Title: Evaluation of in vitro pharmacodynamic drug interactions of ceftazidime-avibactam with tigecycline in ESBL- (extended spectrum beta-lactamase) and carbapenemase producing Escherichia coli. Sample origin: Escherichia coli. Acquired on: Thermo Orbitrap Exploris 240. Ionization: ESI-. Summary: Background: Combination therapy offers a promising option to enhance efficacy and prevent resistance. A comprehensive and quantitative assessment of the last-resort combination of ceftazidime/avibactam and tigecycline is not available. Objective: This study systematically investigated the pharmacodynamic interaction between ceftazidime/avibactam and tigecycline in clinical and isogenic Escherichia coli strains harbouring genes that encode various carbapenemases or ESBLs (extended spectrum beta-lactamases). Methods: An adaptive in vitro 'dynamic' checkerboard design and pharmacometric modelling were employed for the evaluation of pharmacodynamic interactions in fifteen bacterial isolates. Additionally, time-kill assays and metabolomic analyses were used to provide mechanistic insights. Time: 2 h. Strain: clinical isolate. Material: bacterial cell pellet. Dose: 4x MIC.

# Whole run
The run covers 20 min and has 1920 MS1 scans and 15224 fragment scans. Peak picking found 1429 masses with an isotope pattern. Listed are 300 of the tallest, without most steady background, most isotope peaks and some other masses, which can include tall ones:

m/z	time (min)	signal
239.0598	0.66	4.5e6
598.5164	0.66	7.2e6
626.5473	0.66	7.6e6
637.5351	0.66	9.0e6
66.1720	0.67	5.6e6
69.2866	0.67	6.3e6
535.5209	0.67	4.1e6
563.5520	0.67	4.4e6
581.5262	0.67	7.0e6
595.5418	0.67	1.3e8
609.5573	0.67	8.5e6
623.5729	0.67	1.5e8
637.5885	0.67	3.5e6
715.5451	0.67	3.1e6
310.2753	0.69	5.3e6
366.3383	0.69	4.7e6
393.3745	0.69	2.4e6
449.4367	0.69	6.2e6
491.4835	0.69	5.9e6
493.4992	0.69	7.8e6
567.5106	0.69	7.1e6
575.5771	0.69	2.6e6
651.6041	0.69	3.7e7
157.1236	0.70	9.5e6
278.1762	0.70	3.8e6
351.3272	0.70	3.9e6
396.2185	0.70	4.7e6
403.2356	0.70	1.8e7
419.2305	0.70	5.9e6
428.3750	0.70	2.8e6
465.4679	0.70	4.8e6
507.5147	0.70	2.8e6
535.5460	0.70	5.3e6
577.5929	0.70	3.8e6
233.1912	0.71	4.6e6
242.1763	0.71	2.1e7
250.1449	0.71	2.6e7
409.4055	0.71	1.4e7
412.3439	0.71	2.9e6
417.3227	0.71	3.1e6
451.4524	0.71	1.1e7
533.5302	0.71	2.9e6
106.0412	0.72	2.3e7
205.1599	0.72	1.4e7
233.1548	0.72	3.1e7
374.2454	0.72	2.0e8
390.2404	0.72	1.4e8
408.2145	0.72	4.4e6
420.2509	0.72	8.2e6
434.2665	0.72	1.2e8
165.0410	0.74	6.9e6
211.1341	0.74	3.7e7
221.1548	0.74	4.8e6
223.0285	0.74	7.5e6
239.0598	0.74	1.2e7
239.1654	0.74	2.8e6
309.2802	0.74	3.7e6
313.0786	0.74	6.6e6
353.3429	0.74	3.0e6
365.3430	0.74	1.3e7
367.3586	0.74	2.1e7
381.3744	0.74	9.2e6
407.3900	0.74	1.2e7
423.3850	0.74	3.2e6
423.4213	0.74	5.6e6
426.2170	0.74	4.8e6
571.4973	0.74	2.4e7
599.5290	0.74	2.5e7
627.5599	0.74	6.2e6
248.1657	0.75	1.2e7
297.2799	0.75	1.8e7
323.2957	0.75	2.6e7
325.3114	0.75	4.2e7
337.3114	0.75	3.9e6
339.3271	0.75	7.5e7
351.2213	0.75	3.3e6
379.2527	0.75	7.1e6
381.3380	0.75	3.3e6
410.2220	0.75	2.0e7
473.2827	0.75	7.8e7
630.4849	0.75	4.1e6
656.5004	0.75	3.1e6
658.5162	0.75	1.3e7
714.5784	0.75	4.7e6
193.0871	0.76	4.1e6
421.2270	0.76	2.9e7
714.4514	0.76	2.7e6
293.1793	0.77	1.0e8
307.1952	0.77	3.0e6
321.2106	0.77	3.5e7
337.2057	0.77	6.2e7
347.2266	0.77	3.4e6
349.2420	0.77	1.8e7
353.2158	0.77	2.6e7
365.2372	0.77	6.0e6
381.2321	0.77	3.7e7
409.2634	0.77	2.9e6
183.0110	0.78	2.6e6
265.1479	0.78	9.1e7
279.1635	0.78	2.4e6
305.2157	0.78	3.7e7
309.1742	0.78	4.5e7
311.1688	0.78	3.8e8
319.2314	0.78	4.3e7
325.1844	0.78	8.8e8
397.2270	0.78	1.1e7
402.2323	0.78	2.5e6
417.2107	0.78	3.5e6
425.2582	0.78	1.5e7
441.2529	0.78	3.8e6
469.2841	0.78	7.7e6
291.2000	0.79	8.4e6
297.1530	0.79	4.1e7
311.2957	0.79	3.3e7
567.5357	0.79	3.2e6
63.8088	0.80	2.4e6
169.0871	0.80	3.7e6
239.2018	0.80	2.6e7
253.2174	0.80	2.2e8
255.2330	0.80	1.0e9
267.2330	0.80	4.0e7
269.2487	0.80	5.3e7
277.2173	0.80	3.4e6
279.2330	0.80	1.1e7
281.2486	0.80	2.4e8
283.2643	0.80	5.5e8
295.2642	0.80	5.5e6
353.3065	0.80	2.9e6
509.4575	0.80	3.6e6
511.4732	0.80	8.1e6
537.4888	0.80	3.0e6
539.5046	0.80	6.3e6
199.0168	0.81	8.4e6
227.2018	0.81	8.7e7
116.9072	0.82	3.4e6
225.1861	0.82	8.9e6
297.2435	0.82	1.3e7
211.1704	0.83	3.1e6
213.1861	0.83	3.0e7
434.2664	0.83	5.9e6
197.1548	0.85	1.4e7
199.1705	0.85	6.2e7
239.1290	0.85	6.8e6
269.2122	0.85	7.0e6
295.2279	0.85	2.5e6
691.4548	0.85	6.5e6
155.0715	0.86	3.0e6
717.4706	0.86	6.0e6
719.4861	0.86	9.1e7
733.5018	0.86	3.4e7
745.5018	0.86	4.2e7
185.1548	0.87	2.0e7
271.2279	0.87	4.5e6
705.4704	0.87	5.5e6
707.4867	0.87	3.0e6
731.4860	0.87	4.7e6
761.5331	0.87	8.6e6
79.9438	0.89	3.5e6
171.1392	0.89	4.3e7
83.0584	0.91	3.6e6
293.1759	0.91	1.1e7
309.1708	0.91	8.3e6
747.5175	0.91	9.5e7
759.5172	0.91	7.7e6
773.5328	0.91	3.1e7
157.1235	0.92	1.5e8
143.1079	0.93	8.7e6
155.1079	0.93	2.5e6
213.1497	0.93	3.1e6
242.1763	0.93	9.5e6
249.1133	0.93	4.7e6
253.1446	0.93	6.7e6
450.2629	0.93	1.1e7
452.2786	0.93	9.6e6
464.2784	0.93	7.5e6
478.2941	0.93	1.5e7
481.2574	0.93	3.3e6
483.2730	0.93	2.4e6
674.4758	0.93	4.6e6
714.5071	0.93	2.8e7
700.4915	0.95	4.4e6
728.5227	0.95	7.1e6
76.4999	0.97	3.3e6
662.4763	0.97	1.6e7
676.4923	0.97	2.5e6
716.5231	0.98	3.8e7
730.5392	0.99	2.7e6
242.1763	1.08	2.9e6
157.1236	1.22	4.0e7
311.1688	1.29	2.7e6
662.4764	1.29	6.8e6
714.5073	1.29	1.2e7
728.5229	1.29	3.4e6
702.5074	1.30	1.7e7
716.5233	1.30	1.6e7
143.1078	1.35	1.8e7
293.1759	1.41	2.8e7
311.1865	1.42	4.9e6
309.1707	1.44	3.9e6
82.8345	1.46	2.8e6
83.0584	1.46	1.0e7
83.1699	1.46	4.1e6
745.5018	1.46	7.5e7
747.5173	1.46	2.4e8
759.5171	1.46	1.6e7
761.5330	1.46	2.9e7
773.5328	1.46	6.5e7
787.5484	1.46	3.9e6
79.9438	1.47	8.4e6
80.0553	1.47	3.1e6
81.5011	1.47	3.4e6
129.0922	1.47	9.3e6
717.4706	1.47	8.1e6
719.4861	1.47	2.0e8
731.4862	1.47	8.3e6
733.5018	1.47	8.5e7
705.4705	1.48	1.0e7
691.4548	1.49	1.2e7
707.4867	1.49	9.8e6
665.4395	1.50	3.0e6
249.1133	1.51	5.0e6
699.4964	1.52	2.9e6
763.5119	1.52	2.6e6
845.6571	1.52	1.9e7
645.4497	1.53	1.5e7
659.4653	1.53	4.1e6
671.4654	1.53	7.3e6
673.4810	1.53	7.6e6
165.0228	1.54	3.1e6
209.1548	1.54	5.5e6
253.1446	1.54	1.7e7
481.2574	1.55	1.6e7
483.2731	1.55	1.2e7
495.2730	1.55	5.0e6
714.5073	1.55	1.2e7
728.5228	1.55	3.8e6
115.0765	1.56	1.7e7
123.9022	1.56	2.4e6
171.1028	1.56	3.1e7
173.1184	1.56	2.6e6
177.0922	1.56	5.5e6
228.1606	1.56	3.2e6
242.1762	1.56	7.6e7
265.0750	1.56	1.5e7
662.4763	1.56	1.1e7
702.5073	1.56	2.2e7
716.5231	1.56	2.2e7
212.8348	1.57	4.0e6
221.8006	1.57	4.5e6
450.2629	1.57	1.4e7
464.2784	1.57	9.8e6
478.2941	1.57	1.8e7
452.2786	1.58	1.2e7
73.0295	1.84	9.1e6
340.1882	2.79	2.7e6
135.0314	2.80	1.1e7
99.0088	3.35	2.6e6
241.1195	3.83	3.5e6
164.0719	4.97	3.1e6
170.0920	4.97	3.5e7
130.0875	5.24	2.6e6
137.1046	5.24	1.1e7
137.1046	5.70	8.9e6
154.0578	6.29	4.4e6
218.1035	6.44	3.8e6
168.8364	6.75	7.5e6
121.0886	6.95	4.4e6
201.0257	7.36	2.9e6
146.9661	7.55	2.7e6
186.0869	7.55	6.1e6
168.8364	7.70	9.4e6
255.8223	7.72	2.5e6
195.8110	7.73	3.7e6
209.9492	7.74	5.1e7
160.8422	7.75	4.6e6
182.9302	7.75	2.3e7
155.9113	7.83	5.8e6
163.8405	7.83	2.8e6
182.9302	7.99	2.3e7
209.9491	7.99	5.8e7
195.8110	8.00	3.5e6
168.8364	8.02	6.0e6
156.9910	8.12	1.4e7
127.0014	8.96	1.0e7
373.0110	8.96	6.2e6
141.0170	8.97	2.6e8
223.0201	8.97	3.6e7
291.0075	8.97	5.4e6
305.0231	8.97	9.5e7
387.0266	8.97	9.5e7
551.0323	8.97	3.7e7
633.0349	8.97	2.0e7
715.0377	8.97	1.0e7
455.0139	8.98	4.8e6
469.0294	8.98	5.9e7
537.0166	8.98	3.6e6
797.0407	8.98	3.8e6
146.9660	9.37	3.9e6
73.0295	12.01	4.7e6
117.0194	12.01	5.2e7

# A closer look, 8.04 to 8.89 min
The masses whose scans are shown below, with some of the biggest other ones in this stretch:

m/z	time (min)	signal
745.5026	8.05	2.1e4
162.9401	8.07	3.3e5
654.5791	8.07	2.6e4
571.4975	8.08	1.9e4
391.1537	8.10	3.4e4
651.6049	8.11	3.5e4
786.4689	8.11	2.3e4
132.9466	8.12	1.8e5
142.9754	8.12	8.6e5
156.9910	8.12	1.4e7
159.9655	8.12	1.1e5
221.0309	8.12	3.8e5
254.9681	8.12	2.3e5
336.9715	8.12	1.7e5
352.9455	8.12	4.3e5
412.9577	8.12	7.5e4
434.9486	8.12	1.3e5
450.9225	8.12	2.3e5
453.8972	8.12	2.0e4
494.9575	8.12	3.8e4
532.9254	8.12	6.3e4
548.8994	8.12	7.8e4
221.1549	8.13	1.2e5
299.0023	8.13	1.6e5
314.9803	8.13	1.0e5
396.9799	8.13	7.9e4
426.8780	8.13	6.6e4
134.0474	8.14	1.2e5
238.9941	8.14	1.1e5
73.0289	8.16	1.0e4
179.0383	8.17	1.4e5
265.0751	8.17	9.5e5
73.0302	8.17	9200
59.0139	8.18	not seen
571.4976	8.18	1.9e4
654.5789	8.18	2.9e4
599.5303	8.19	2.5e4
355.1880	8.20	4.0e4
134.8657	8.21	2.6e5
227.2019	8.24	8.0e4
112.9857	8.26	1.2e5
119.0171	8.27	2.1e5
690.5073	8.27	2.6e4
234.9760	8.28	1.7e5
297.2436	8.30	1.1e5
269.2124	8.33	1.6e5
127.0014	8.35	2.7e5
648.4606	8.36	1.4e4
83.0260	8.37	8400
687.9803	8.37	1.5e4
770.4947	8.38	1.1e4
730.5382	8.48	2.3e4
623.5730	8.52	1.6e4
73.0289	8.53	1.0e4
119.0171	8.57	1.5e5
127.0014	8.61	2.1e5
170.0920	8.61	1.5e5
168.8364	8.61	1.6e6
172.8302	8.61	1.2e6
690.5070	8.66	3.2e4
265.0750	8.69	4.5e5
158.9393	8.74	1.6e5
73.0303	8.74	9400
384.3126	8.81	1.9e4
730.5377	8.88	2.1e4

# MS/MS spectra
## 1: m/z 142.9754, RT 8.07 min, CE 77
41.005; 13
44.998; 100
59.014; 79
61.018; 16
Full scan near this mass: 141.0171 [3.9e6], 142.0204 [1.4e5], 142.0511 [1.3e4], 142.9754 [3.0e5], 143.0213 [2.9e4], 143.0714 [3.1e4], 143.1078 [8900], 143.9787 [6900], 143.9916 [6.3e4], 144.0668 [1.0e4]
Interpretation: Reads as salt cluster ion (C3H4O4K-). Confidence 0.97.

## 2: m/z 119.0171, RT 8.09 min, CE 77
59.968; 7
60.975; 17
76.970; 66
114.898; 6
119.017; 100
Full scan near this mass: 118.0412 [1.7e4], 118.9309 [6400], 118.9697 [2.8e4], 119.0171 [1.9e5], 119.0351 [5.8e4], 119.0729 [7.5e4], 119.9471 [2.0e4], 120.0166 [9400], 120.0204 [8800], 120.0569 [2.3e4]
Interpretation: Best ion formula, uncertain: C4H7O2S-. Confidence 0.51. Likely class: Sulfonyls.
Peak formulas, by exact mass:
  60.975: CHOS- loss of C3H6O
  76.970: CHO2S- loss of C3H6
  119.017: C4H7O2S- (precursor)

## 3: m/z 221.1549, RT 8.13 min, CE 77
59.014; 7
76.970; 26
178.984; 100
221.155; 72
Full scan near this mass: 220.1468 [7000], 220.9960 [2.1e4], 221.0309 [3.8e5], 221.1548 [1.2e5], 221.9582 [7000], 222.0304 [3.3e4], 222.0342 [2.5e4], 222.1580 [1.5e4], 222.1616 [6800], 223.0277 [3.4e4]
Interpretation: Best ion formula, uncertain: C14H21O2-. May be an in-source fragment. Some main peaks are unassigned, so the spectrum may be mixed. The spectrum may be mixed.

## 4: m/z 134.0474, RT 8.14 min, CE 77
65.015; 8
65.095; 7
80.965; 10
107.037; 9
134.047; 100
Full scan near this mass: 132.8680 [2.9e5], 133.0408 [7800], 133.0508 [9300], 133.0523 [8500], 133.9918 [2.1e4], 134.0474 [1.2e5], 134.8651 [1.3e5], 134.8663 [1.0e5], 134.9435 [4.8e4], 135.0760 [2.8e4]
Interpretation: Ion formula C5H4N5-; adduct and structure open. A better scan would help confirm this. Confidence 0.98.
Peak formulas, by exact mass:
  65.015: C3HN2- loss of C2H3N3
  107.037: C4H3N4- loss of HCN
  134.047: C5H4N5- (precursor)

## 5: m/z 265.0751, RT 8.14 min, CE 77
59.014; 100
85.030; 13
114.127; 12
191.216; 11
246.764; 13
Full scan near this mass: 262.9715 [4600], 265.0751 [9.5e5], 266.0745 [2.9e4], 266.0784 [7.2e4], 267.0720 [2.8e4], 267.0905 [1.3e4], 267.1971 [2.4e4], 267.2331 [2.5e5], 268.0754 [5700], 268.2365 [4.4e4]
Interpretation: C10H17O6S-; most likely C10H18O6S as [M-H]-. No structure assigned. Confidence 0.74.
Peak formulas, by exact mass:
  59.014: C2H3O2-
  85.030: C4H5O2- loss of C6H12O4S

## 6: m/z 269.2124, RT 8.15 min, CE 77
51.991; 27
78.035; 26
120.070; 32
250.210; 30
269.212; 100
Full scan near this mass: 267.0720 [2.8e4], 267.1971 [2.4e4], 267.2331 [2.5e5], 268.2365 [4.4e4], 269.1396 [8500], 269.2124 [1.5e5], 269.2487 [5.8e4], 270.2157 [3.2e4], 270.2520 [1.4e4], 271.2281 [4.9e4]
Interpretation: Best ion formula, uncertain: C16H29O3-. May be an in-source fragment.

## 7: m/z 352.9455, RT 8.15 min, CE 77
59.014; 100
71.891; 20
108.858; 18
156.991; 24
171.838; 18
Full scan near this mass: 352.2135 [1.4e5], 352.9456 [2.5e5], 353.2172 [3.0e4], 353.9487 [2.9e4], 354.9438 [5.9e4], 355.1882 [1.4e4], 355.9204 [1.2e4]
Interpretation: Reads as salt cluster ion (C6H12O10PK2-). A better scan would help confirm this. Confidence 0.92.

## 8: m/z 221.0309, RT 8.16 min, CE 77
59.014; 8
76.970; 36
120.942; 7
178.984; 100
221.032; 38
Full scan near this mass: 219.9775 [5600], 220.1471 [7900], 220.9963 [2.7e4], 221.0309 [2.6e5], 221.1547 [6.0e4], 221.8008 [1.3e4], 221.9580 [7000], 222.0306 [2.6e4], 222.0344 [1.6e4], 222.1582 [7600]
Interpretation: Likely inorganic or metal-containing ion. Confidence 0.80.

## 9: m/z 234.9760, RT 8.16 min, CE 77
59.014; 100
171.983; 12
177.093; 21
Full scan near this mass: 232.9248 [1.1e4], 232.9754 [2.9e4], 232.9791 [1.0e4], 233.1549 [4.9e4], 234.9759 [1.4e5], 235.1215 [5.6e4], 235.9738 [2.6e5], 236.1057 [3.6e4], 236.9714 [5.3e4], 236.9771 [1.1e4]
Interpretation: Likely inorganic or metal-containing ion. A better scan would help confirm this. Confidence 0.78.

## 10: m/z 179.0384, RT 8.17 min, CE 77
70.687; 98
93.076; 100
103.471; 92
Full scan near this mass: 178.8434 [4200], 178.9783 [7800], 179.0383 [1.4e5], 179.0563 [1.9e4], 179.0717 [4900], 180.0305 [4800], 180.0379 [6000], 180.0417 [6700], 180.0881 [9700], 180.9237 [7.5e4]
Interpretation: Best ion formula, uncertain: C6H11O4S-. Another ion of the same compound would help confirm this. Some main peaks are unassigned, so the spectrum may be mixed.

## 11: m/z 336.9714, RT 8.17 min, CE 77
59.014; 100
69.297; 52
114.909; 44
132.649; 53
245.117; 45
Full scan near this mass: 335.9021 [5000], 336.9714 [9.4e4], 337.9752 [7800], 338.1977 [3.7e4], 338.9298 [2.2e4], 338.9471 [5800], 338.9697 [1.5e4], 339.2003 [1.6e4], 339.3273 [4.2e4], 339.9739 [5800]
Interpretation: Reads as salt cluster ion (C8H12O8NaK2-). A better scan would help confirm this. Confidence 0.77.

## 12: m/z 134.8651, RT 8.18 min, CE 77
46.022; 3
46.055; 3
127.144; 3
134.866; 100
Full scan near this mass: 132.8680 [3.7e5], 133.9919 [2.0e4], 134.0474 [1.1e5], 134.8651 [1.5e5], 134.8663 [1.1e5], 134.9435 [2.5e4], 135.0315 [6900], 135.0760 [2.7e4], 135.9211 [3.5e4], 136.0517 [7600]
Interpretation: Likely inorganic or metal-containing ion. A better scan would help confirm this. Confidence 0.77. The spectrum may be mixed.

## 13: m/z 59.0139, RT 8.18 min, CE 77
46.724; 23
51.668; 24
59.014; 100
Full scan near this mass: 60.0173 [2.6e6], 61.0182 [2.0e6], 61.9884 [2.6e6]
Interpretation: Ion formula C2H3O2-; adduct and structure open. A better scan would help confirm this.

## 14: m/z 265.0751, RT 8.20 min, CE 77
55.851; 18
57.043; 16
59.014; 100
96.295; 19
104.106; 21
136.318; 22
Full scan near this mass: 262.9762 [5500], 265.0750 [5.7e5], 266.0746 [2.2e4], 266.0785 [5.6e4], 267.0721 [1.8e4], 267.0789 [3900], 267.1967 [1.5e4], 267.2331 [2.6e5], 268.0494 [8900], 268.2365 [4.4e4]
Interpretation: Best ion formula, uncertain: C10H17O6S-. A better scan would help confirm this. Confidence 0.85.
Peak formulas, by exact mass:
  59.014: C2H3O2-

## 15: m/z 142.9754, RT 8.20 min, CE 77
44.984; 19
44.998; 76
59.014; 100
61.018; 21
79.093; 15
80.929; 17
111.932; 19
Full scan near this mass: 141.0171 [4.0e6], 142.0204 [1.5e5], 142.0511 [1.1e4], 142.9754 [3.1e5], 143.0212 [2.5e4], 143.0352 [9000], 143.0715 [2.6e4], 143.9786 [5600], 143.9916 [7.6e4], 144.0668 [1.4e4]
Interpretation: Reads as salt cluster ion (C3H4O4K-). Confidence 0.97.

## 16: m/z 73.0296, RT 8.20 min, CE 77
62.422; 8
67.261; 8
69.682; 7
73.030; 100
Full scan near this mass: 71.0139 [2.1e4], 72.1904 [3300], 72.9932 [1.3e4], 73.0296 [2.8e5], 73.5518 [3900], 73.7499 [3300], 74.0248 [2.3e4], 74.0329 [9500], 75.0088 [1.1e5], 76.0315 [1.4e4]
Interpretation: Best ion formula, uncertain: C3H5O2-. A better scan would help confirm this.

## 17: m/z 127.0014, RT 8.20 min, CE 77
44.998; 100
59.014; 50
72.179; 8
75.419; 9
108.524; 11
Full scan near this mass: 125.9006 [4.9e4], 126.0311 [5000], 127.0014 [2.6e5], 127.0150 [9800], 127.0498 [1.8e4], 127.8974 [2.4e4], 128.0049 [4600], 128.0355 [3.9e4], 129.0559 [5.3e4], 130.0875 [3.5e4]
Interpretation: Reads as salt cluster ion (C3H4O4Na-). Confidence 0.97.

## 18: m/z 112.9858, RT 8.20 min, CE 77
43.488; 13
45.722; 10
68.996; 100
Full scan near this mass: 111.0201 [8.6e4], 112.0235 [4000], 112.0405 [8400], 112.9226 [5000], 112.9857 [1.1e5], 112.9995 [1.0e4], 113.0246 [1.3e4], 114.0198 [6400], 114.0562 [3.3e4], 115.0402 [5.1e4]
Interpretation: Likely Trifluoroacetic acid, O=C(O)C(F)(F)F (C2HF3O2, [M-H]-). Confidence 0.78. Likely class: Carboxylic acids and derivatives. A better scan would help confirm this.
Peak formulas, by exact mass:
  68.996: CF3- loss of CO2
Ranked candidates for C2HF3O2 [M-H]-:
  Trifluoroacetic acid, O=C(O)C(F)(F)F 0.78
  other 0.22

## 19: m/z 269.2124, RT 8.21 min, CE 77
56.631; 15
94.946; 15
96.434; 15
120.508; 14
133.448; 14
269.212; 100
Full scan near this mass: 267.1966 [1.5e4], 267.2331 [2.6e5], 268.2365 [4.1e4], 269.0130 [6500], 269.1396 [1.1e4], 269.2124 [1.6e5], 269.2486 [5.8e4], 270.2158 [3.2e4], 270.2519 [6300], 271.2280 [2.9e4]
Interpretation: Best ion formula, uncertain: C16H29O3-. A better scan would help confirm this.

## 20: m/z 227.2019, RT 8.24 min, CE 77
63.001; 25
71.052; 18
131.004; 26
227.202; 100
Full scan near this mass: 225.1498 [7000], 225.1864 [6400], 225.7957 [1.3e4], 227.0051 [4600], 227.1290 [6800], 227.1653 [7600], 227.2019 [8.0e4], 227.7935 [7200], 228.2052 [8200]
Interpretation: Best ion formula, uncertain: C14H27O2-. May be an in-source fragment.

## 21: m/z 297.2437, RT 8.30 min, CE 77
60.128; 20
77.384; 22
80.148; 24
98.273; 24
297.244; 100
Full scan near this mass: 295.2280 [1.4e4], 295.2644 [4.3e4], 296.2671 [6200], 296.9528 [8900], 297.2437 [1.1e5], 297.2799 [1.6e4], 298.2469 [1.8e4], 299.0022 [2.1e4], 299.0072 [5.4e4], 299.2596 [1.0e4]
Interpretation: Ion formula C18H33O3-; adduct and structure open. A better scan would help confirm this.

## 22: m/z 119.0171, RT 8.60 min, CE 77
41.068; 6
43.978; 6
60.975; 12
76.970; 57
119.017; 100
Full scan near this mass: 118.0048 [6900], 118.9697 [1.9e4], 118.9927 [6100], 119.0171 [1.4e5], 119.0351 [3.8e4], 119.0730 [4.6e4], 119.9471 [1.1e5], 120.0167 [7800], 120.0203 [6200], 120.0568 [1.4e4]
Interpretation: Best ion formula, uncertain: C4H7O2S-. A better scan would help confirm this. Confidence 0.89.
Peak formulas, by exact mass:
  60.975: CHOS- loss of C3H6O
  76.970: CHO2S- loss of C3H6
  119.017: C4H7O2S- (precursor)
Ranked candidates for C4H8O2S [M-H]-:
  3-(Methylthio)propionic acid, CSCCC(=O)O 0.23
  other 0.77

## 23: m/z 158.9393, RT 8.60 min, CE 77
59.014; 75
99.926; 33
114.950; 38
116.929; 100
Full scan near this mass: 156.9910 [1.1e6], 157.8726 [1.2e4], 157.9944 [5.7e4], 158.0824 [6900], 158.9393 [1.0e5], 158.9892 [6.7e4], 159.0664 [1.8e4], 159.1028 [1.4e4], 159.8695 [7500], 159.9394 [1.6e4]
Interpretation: Likely inorganic or metal-containing ion. Confidence 0.80. The spectrum may be mixed.

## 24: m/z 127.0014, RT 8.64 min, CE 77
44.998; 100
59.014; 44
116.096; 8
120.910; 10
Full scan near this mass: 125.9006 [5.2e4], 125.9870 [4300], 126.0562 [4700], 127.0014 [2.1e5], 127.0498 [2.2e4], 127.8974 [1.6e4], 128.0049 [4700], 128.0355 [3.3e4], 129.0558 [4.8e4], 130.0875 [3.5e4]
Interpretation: Reads as salt cluster ion (C3H4O4Na-). Confidence 0.96.

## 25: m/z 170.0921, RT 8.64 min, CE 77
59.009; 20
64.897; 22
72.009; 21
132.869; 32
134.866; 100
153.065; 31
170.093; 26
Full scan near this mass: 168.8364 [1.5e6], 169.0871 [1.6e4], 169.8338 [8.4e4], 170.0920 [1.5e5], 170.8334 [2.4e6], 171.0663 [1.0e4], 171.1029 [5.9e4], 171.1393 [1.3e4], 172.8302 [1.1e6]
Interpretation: Losses from the precursor: NH3 to 153.065.

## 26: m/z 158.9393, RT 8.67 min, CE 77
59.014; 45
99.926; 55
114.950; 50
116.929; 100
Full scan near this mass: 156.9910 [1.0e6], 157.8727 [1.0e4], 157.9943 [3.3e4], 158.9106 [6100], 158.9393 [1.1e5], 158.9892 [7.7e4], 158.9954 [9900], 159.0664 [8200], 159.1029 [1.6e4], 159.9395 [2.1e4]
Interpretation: Likely inorganic or metal-containing ion. Confidence 0.80. The spectrum may be mixed.

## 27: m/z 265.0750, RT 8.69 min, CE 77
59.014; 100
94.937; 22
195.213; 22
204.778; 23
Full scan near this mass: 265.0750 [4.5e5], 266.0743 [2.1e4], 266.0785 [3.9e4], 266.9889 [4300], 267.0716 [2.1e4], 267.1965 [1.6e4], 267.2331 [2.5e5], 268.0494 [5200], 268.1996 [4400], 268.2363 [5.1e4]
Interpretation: Best ion formula, uncertain: C10H17O6S-. Confidence 0.61.
Peak formulas, by exact mass:
  59.014: C2H3O2-

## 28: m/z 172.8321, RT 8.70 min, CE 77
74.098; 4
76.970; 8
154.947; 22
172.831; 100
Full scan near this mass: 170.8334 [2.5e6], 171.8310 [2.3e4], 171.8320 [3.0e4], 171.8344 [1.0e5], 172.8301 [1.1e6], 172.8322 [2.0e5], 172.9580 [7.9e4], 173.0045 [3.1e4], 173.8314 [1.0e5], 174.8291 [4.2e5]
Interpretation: Likely inorganic or metal-containing ion. A better scan would help confirm this. Confidence 0.78.

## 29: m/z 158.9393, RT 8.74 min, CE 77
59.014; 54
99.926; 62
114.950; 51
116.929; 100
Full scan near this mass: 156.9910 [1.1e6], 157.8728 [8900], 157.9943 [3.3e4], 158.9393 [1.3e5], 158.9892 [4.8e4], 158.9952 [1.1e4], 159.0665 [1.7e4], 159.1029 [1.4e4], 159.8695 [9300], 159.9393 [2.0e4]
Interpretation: Likely inorganic or metal-containing ion. Confidence 0.80.

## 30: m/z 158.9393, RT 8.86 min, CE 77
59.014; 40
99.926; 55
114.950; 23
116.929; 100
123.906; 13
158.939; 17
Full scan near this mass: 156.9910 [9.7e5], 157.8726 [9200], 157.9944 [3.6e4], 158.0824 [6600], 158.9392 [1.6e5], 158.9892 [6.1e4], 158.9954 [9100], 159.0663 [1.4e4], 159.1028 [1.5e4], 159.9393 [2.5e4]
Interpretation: Likely inorganic or metal-containing ion. Confidence 0.80.

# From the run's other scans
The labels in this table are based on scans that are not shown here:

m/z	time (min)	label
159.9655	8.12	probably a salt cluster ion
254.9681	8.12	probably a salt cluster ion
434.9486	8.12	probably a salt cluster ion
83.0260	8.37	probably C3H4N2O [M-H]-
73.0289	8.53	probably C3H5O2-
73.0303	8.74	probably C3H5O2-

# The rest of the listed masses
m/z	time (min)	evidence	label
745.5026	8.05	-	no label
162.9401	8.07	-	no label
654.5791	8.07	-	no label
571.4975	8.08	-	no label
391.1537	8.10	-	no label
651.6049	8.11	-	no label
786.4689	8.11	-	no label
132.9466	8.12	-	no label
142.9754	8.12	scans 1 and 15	probably a salt cluster ion
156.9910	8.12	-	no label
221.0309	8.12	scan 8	probably an inorganic or metal-containing ion
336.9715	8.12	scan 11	probably a salt cluster ion
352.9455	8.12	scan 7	probably a salt cluster ion
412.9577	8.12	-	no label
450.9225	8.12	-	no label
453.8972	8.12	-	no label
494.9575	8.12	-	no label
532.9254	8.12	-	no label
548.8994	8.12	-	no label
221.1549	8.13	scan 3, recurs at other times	tentatively C14H21O2- (the spectrum may be mixed) (perhaps background, or a peak's tail)
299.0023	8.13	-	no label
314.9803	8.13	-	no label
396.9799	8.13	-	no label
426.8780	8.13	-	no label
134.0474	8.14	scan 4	probably C5H4N5-
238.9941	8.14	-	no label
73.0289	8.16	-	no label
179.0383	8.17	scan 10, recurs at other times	tentatively C6H11O4S- (the spectrum may be mixed) (perhaps background, or a peak's tail)
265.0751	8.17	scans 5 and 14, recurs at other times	probably C10H18O6S [M-H]- (perhaps background, or a peak's tail)
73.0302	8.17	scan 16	tentatively C3H5O2-
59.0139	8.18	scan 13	probably C2H3O2- (not in the survey scan, so doubtful)
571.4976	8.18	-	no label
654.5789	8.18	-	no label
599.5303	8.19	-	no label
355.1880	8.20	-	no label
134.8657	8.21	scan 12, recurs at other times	probably an inorganic or metal-containing ion (perhaps background, or a peak's tail)
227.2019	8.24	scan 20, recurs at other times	tentatively C14H27O2- (perhaps background, or a peak's tail)
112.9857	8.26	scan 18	likely Trifluoroacetic acid, C2HF3O2 [M-H]-, usually a lab contaminant
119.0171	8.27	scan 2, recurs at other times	tentatively C4H7O2S- (perhaps background, or a peak's tail)
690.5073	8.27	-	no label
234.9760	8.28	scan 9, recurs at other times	probably an inorganic or metal-containing ion (perhaps background, or a peak's tail)
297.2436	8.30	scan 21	probably C18H33O3-
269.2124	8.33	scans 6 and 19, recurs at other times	tentatively C16H29O3- (perhaps background, or a peak's tail)
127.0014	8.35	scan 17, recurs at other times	probably a salt cluster ion (perhaps background, or a peak's tail)
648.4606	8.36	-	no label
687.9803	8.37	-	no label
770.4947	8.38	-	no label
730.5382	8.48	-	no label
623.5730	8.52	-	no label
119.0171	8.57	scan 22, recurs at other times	tentatively C4H7O2S- (perhaps background, or a peak's tail)
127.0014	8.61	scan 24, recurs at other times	probably a salt cluster ion (perhaps background, or a peak's tail)
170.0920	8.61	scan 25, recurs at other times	no label (perhaps background, or a peak's tail)
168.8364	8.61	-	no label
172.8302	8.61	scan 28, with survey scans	probably an isotope peak of 170.8334
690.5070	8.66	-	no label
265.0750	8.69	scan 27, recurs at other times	tentatively C10H17O6S- (perhaps background, or a peak's tail)
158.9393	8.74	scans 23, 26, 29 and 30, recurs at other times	probably an inorganic or metal-containing ion (perhaps background, or a peak's tail)
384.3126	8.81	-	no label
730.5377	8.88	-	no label